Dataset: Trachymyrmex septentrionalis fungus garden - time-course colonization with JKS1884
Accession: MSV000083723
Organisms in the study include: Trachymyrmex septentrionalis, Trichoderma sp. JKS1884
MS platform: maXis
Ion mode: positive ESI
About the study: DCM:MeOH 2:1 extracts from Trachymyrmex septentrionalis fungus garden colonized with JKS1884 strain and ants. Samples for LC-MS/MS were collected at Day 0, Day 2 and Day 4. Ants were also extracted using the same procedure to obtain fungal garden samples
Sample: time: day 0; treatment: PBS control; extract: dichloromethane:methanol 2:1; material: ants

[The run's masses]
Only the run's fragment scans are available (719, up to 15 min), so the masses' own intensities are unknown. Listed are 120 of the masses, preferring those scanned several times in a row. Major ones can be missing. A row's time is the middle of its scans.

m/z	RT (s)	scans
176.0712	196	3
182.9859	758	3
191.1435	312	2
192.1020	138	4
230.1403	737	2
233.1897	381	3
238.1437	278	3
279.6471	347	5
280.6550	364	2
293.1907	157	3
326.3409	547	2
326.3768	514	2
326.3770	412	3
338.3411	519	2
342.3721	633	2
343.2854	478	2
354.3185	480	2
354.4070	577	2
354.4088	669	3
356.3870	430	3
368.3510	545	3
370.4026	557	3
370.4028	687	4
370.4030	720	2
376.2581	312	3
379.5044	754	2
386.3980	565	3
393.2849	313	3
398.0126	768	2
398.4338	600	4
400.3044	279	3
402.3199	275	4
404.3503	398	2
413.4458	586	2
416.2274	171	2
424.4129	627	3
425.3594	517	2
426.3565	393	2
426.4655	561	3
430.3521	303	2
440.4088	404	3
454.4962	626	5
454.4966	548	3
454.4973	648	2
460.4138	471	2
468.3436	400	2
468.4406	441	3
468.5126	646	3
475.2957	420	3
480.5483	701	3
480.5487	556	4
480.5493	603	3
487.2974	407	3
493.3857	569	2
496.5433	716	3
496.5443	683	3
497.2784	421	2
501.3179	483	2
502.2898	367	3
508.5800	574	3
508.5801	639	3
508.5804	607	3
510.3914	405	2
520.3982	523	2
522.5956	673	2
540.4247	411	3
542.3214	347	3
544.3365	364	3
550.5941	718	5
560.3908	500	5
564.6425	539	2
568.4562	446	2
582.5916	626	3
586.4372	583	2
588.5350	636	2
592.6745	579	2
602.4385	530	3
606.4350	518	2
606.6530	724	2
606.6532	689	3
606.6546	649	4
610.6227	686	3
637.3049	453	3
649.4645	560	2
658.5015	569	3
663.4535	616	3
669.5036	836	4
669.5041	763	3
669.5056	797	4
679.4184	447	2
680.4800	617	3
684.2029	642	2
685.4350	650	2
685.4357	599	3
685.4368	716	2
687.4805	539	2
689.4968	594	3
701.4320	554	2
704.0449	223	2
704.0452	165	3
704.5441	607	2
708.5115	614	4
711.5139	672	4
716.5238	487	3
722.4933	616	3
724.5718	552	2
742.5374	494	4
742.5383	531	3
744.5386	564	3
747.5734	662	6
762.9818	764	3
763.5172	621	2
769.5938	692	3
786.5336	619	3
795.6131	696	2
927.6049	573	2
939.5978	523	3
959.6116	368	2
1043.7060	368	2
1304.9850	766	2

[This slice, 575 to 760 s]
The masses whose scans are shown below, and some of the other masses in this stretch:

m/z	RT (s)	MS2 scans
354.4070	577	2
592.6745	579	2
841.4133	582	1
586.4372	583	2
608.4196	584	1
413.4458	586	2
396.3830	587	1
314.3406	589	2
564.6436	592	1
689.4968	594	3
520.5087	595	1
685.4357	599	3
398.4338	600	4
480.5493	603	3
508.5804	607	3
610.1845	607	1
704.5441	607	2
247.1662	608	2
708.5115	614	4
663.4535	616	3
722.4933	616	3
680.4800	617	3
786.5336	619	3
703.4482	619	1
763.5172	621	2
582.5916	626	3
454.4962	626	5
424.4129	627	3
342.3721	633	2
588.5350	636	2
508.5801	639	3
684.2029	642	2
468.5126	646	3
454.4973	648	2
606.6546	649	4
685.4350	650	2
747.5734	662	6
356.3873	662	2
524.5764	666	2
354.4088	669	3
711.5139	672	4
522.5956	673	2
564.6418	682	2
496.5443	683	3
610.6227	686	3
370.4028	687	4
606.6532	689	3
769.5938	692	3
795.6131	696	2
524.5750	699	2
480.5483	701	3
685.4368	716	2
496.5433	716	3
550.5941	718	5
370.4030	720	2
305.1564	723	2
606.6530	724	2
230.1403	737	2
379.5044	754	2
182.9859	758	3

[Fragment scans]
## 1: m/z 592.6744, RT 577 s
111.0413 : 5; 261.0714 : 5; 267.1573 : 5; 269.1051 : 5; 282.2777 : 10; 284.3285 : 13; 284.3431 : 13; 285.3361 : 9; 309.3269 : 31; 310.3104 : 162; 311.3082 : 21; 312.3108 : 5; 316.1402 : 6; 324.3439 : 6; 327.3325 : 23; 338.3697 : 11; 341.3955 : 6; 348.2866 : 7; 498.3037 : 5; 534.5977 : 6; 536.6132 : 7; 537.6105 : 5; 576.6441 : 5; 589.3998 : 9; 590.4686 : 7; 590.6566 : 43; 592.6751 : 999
Tentative composition C41H86N+.

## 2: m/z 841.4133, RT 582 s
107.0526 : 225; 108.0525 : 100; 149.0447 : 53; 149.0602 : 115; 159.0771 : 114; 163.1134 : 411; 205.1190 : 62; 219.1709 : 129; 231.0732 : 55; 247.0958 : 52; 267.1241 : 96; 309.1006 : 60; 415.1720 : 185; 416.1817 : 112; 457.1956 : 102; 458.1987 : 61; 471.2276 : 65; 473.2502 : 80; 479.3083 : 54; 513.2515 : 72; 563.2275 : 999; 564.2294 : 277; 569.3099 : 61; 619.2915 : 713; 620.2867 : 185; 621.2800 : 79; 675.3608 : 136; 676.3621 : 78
[M+H]+ of C49H60O12; best candidate, uncertain: CC(C)(C)c1cc(CCC(=O)OCC(COC(=O)CCc2ccc(O)cc2)(COC(=O)CCc2ccc(O)cc2)COC(=O)CCc2ccc(O)cc2)cc(C(C)(C)C)c1O. Class: Carboxylic acids and derivatives.
Chance of each structure for C49H60O12 [M+H]+: 0.62 CC(C)(C)c1cc(CCC(=O)OCC(COC(=O)CCc2ccc(O)cc2)(COC(=O)CCc2ccc(O)cc2)COC(=O)CCc2ccc(O)cc2)cc(C(C)(C)C)c1O; 0.38 none of these
Peak formulas, by exact mass: 149.0447 = C5H9O5+; 149.0602 = C9H9O2+; 163.1134 = C11H15O+; 231.0732 = C6H15O9+; 267.1241 = C14H19O5+; 415.1720 = C30H23O2+; 416.1817 = C30H24O2+•; 457.1956 = C36H25+; 471.2276 = C23H35O10+; 473.2502 = C34H33O2+; 513.2515 = C29H37O8+; 563.2275 = C32H35O9+; 619.2915 = C36H43O9+; 620.2867 = C32H44O12+•; 675.3608 = C40H51O9+

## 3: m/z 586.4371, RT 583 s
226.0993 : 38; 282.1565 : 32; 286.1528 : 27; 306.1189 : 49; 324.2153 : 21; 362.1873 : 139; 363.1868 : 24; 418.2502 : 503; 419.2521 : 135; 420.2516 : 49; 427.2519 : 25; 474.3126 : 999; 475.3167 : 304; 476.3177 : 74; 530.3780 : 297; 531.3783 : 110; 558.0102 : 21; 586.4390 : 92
C36H61NO3P+; most likely C36H60NO3P as [M+H]+. No structure assigned. Class: Benzene and substituted derivatives.
Chance of each structure for C36H60NO3P [M+H]+: 0.11 CCCCN(CCCC)P(=O)(Oc1ccc(C(C)(C)C)cc1C(C)(C)C)Oc1ccc(C(C)(C)C)cc1C(C)(C)C (in silico); 0.03 CC(C)(C)c1cc(C(C)(C)C)c(OP(N)(=O)Oc2c(C(C)(C)C)cc(C(C)(C)C)cc2C(C)(C)C)c(C(C)(C)C)c1 (in silico); 0.86 none of these
Peak formulas, by exact mass: 362.1873 = C20H29NO3P+; 418.2502 = C24H37NO3P+; 474.3126 = C28H45NO3P+; 530.3780 = C32H53NO3P+ (loss of C4H8); 586.4390 = C36H61NO3P+ precursor

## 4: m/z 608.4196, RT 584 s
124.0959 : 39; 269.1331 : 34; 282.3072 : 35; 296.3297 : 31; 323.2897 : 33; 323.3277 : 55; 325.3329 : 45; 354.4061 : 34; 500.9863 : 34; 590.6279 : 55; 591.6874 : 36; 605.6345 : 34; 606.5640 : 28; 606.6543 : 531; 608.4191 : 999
Appears at about the same time as scan 3, and the two masses fit one molecule, C36H60NO3P, as [M+H]+ there and [M+Na]+ here. That would make the ion C36H60NNaO3P+.

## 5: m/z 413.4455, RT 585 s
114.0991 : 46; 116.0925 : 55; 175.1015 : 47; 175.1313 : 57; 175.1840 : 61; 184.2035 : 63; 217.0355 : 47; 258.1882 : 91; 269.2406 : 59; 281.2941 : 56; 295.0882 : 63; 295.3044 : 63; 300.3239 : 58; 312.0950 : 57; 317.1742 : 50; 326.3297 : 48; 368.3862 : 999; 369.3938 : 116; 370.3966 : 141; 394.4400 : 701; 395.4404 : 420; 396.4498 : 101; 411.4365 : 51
Tentative composition C26H57N2O+. Another ion of the same compound would help confirm this.

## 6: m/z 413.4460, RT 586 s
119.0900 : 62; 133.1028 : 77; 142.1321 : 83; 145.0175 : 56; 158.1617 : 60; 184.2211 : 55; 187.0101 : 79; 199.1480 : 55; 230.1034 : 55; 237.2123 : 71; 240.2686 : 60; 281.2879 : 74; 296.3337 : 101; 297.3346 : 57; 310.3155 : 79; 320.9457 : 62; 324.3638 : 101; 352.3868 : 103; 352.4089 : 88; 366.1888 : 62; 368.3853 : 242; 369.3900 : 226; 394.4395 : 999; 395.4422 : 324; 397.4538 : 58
Tentative composition C26H57N2O+. Another ion of the same compound would help confirm this. Some main peaks are unassigned, so the spectrum may be mixed.

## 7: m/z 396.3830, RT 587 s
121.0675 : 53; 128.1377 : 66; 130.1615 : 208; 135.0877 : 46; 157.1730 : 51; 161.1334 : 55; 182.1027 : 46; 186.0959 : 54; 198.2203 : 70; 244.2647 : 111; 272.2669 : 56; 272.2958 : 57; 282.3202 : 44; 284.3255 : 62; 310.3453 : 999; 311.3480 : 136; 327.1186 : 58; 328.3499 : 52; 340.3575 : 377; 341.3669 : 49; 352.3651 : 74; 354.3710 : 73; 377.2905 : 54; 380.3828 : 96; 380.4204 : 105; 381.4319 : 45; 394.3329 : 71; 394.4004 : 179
Tentative composition C25H50NO2+. A better scan would help confirm this.

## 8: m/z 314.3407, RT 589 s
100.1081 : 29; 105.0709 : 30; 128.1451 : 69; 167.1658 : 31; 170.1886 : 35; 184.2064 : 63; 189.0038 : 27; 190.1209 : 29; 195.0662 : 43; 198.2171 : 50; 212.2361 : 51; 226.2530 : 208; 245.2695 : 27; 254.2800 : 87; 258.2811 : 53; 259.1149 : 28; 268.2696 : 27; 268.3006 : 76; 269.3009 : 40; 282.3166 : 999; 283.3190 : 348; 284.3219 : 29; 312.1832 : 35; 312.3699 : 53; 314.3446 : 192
Tentative composition C20H44NO+. A better scan would help confirm this.
Peak formulas, by exact mass: 128.1451 = C8H18N+; 184.2064 = C12H26N+; 226.2530 = C15H32N+ (loss of C5H12O); 258.2811 = C16H36NO+ (loss of C4H8); 268.3006 = C18H38N+ (loss of C2H6O); 282.3166 = C19H40N+ (loss of CH4O); 314.3446 = C20H44NO+ precursor

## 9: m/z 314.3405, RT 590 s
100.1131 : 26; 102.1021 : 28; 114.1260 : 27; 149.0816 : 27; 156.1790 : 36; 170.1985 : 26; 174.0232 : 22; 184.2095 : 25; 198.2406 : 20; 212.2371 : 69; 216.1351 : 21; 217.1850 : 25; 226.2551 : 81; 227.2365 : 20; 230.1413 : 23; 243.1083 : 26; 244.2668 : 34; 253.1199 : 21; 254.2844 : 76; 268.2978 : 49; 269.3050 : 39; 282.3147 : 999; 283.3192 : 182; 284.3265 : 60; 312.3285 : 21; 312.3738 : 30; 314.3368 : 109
Tentative composition C20H44NO+. A better scan would help confirm this.

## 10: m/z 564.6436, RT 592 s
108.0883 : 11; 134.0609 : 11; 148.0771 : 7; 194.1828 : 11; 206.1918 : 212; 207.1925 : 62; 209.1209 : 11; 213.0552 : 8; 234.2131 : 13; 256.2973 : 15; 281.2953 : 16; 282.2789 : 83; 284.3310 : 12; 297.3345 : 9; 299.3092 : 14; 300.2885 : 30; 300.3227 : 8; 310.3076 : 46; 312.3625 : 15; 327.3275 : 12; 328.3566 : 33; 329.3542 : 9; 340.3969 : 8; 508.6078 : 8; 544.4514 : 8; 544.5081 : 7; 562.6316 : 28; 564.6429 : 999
Tentative composition C39H82N+.

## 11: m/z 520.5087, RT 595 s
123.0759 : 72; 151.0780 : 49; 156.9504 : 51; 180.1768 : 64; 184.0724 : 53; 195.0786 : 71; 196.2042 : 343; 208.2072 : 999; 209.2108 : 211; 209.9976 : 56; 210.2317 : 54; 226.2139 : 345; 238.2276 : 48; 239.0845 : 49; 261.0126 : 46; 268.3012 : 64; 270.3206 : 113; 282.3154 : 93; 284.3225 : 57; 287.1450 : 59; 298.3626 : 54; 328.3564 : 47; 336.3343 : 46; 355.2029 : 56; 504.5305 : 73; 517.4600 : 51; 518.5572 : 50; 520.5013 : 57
Tentative composition C34H66NO2+.

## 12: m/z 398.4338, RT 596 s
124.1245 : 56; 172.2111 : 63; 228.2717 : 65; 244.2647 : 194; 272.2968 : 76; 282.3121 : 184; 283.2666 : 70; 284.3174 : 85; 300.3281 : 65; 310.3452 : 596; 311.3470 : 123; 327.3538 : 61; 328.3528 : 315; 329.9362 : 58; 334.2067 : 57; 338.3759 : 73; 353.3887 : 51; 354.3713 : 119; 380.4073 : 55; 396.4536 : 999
Tentative composition C26H56NO+. A better scan would help confirm this. Some main peaks are unassigned, so the spectrum may be mixed.

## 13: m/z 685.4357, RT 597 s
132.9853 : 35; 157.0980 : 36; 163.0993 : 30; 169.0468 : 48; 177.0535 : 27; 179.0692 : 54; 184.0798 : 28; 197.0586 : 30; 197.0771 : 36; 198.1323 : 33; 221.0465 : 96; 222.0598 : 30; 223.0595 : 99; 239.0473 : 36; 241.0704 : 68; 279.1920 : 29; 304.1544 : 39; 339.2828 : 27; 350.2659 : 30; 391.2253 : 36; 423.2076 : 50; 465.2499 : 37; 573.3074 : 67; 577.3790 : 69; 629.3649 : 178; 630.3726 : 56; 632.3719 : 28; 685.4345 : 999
Tentative composition C42H63NaO4P+. Another ion of the same compound would help confirm this.

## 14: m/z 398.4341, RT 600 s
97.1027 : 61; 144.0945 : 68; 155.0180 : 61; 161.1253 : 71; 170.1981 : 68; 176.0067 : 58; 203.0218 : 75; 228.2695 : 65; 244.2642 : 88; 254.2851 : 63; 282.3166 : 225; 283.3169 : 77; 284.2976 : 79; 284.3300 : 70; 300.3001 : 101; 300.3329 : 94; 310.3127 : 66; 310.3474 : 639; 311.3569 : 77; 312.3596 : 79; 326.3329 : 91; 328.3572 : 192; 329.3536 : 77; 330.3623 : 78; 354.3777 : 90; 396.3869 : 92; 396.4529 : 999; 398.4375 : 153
Tentative composition C26H56NO+.

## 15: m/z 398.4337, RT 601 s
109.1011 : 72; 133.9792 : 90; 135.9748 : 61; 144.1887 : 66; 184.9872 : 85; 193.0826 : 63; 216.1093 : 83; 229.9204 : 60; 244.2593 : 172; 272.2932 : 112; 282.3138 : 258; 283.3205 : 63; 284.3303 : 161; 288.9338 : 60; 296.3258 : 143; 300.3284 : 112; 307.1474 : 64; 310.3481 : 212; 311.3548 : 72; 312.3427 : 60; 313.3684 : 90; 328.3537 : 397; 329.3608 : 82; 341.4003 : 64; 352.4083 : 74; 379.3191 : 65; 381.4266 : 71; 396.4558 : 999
Tentative composition C26H56NO+. A better scan would help confirm this. Some main peaks are unassigned, so the spectrum may be mixed.

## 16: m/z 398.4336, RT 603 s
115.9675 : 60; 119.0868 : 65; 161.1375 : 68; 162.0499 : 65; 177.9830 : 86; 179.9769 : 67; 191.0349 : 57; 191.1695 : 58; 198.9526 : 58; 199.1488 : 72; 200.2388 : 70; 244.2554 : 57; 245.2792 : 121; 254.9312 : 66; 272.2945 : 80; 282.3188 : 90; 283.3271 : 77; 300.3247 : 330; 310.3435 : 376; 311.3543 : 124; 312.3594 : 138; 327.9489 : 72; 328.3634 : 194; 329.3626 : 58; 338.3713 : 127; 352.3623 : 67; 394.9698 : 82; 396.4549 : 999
Tentative composition C26H56NO+. A better scan would help confirm this. Some main peaks are unassigned, so the spectrum may be mixed.

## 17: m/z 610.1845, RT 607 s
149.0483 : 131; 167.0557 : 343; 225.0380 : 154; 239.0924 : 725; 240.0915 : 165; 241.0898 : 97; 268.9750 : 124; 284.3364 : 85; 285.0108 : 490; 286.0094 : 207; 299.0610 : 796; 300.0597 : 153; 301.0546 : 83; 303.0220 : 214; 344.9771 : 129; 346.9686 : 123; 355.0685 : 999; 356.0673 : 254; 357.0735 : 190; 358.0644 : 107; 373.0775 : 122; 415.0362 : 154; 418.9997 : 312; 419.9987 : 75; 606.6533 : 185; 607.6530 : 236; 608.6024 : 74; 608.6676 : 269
Likely siloxane background ion. A better scan would help confirm this.

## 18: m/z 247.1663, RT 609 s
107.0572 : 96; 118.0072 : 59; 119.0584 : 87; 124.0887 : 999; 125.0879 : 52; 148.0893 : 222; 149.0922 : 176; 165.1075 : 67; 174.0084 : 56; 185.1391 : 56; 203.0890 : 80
Tentative composition C12H19N6+. A better scan would help confirm this. Some main peaks are unassigned, so the spectrum may be mixed.

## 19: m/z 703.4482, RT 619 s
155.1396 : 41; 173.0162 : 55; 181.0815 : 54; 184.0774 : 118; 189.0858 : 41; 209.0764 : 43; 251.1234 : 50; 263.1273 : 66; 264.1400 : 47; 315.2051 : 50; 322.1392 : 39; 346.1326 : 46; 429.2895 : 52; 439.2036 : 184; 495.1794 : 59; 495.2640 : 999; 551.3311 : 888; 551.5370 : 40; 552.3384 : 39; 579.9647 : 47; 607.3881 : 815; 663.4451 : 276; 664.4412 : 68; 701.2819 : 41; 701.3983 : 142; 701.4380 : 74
Tentative composition C42H65NaO5P+. A better scan would help confirm this.
Peak formulas, by exact mass: 495.2640 = C28H41NaO4P+; 607.3881 = C36H57NaO4P+ (loss of C6H8O)

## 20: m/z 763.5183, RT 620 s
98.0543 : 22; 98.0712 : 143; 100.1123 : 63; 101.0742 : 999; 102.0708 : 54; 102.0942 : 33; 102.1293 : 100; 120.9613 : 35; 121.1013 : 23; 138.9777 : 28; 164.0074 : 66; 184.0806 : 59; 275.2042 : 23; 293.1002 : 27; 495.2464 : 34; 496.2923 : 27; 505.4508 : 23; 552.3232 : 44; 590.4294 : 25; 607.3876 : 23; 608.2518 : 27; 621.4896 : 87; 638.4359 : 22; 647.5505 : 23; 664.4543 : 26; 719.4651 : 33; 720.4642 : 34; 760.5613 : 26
Small ions: 102.1293 C6H16N+, 100.1123 C6H14N+, 98.0712 C4H8N3+. Formula: undetermined. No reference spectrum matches.

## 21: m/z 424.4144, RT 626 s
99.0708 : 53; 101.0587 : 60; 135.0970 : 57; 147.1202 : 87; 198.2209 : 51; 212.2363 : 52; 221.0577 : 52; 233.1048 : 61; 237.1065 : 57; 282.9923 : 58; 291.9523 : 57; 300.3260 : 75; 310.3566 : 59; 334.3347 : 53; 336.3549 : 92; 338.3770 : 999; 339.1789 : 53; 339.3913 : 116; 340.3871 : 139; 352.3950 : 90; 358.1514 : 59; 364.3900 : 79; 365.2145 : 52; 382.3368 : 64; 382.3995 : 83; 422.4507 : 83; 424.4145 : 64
Tentative composition C27H54NO2+. A better scan would help confirm this.

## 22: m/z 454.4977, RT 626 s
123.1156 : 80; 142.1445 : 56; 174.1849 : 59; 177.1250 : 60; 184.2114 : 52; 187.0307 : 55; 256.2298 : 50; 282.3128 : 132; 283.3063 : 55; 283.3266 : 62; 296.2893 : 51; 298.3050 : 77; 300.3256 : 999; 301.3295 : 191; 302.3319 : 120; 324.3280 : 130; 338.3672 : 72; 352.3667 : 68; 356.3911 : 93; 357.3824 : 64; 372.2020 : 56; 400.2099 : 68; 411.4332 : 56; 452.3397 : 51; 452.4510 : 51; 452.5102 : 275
Tentative composition C30H64NO+. A better scan would help confirm this.

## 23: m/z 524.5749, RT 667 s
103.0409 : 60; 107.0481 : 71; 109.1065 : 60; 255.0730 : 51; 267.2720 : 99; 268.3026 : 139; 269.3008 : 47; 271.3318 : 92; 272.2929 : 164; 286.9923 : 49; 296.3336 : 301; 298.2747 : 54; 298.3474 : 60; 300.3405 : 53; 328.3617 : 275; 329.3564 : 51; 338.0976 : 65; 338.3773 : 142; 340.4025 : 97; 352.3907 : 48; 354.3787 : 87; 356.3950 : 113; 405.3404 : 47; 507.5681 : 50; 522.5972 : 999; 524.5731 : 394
Tentative composition C35H74NO+. A better scan would help confirm this.

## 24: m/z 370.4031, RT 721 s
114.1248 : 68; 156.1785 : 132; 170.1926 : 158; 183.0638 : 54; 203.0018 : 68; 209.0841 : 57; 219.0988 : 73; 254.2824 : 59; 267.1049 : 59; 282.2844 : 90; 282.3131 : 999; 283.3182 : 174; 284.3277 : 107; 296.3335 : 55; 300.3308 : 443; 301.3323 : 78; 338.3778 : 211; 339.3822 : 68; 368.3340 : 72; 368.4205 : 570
Tentative composition C24H52NO+. A better scan would help confirm this.

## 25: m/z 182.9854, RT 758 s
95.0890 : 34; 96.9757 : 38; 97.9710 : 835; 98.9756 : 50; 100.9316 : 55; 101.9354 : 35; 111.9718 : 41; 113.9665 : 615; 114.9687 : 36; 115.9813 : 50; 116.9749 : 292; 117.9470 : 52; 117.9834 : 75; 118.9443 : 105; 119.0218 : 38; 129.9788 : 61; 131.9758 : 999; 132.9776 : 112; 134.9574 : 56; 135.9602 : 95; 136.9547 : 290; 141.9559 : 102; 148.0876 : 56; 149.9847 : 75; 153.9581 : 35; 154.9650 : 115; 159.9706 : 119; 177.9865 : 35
Likely inorganic or metal-containing ion.

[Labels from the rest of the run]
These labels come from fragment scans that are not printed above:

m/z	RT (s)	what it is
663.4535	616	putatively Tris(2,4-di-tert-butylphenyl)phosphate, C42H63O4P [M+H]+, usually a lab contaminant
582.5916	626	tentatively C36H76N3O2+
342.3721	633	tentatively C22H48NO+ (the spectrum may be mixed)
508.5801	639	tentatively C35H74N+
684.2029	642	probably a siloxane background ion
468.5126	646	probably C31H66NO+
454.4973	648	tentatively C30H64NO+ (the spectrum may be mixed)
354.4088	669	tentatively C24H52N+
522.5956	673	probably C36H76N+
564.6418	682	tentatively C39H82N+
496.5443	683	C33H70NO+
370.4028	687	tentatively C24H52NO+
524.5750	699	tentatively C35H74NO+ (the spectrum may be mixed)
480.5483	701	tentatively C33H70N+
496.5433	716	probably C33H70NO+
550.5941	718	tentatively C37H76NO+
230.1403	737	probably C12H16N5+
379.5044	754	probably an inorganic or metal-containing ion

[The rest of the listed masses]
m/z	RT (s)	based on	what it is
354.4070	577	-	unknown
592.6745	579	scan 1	tentatively C41H86N+
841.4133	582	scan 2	tentatively CC(C)(C)c1cc(CCC(=O)OCC(COC(=O)CCc2ccc(O)cc2)(COC(=O)CCc2ccc(O)cc2)COC(=O)CCc2ccc(O)cc2)cc(C(C)(C)C)c1O, C49H60O12 [M+H]+, usually a lab contaminant
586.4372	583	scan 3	probably C36H60NO3P [M+H]+
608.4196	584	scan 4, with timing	probably [M+Na]+ of the molecule that gives 586.4372 (C36H60NO3P)
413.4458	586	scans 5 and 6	tentatively C26H57N2O+
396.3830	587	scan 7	tentatively C25H50NO2+
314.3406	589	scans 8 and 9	tentatively C20H44NO+
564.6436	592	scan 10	tentatively C39H82N+
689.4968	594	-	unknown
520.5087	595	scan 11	tentatively C34H66NO2+
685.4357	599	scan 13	tentatively C42H63NaO4P+
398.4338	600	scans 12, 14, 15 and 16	tentatively C26H56NO+ (the spectrum may be mixed)
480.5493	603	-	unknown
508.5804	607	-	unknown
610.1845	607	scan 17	probably a siloxane background ion
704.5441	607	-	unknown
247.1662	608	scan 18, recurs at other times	tentatively C12H19N6+ (the spectrum may be mixed) (perhaps background, or a peak's tail)
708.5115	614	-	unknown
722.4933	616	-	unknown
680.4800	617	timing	probably [M+NH4]+ of the molecule that gives 663.4535 (putatively Tris(2,4-di-tert-butylphenyl)phosphate), usually a lab contaminant
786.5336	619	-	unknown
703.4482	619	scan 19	tentatively C42H65NaO5P+
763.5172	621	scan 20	unknown
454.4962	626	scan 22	tentatively C30H64NO+
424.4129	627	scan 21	tentatively C27H54NO2+
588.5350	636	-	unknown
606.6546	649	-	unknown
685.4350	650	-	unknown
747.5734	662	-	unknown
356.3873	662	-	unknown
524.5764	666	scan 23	tentatively C35H74NO+
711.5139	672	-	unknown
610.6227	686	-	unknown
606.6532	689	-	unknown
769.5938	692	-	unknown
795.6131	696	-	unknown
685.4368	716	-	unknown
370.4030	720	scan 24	tentatively C24H52NO+
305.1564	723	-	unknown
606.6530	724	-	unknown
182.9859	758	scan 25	probably an inorganic or metal-containing ion

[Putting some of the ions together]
- At 583 s, 2 masses probably come from one molecule, C36H60NO3P: 586.4372 [M+H]+ and 608.4196 [M+Na]+.
- At 616 s, 2 masses probably come from one molecule, putatively Tris(2,4-di-tert-butylphenyl)phosphate (C42H63O4P), usually a lab contaminant: 663.4535 [M+H]+ and 680.4800 [M+NH4]+.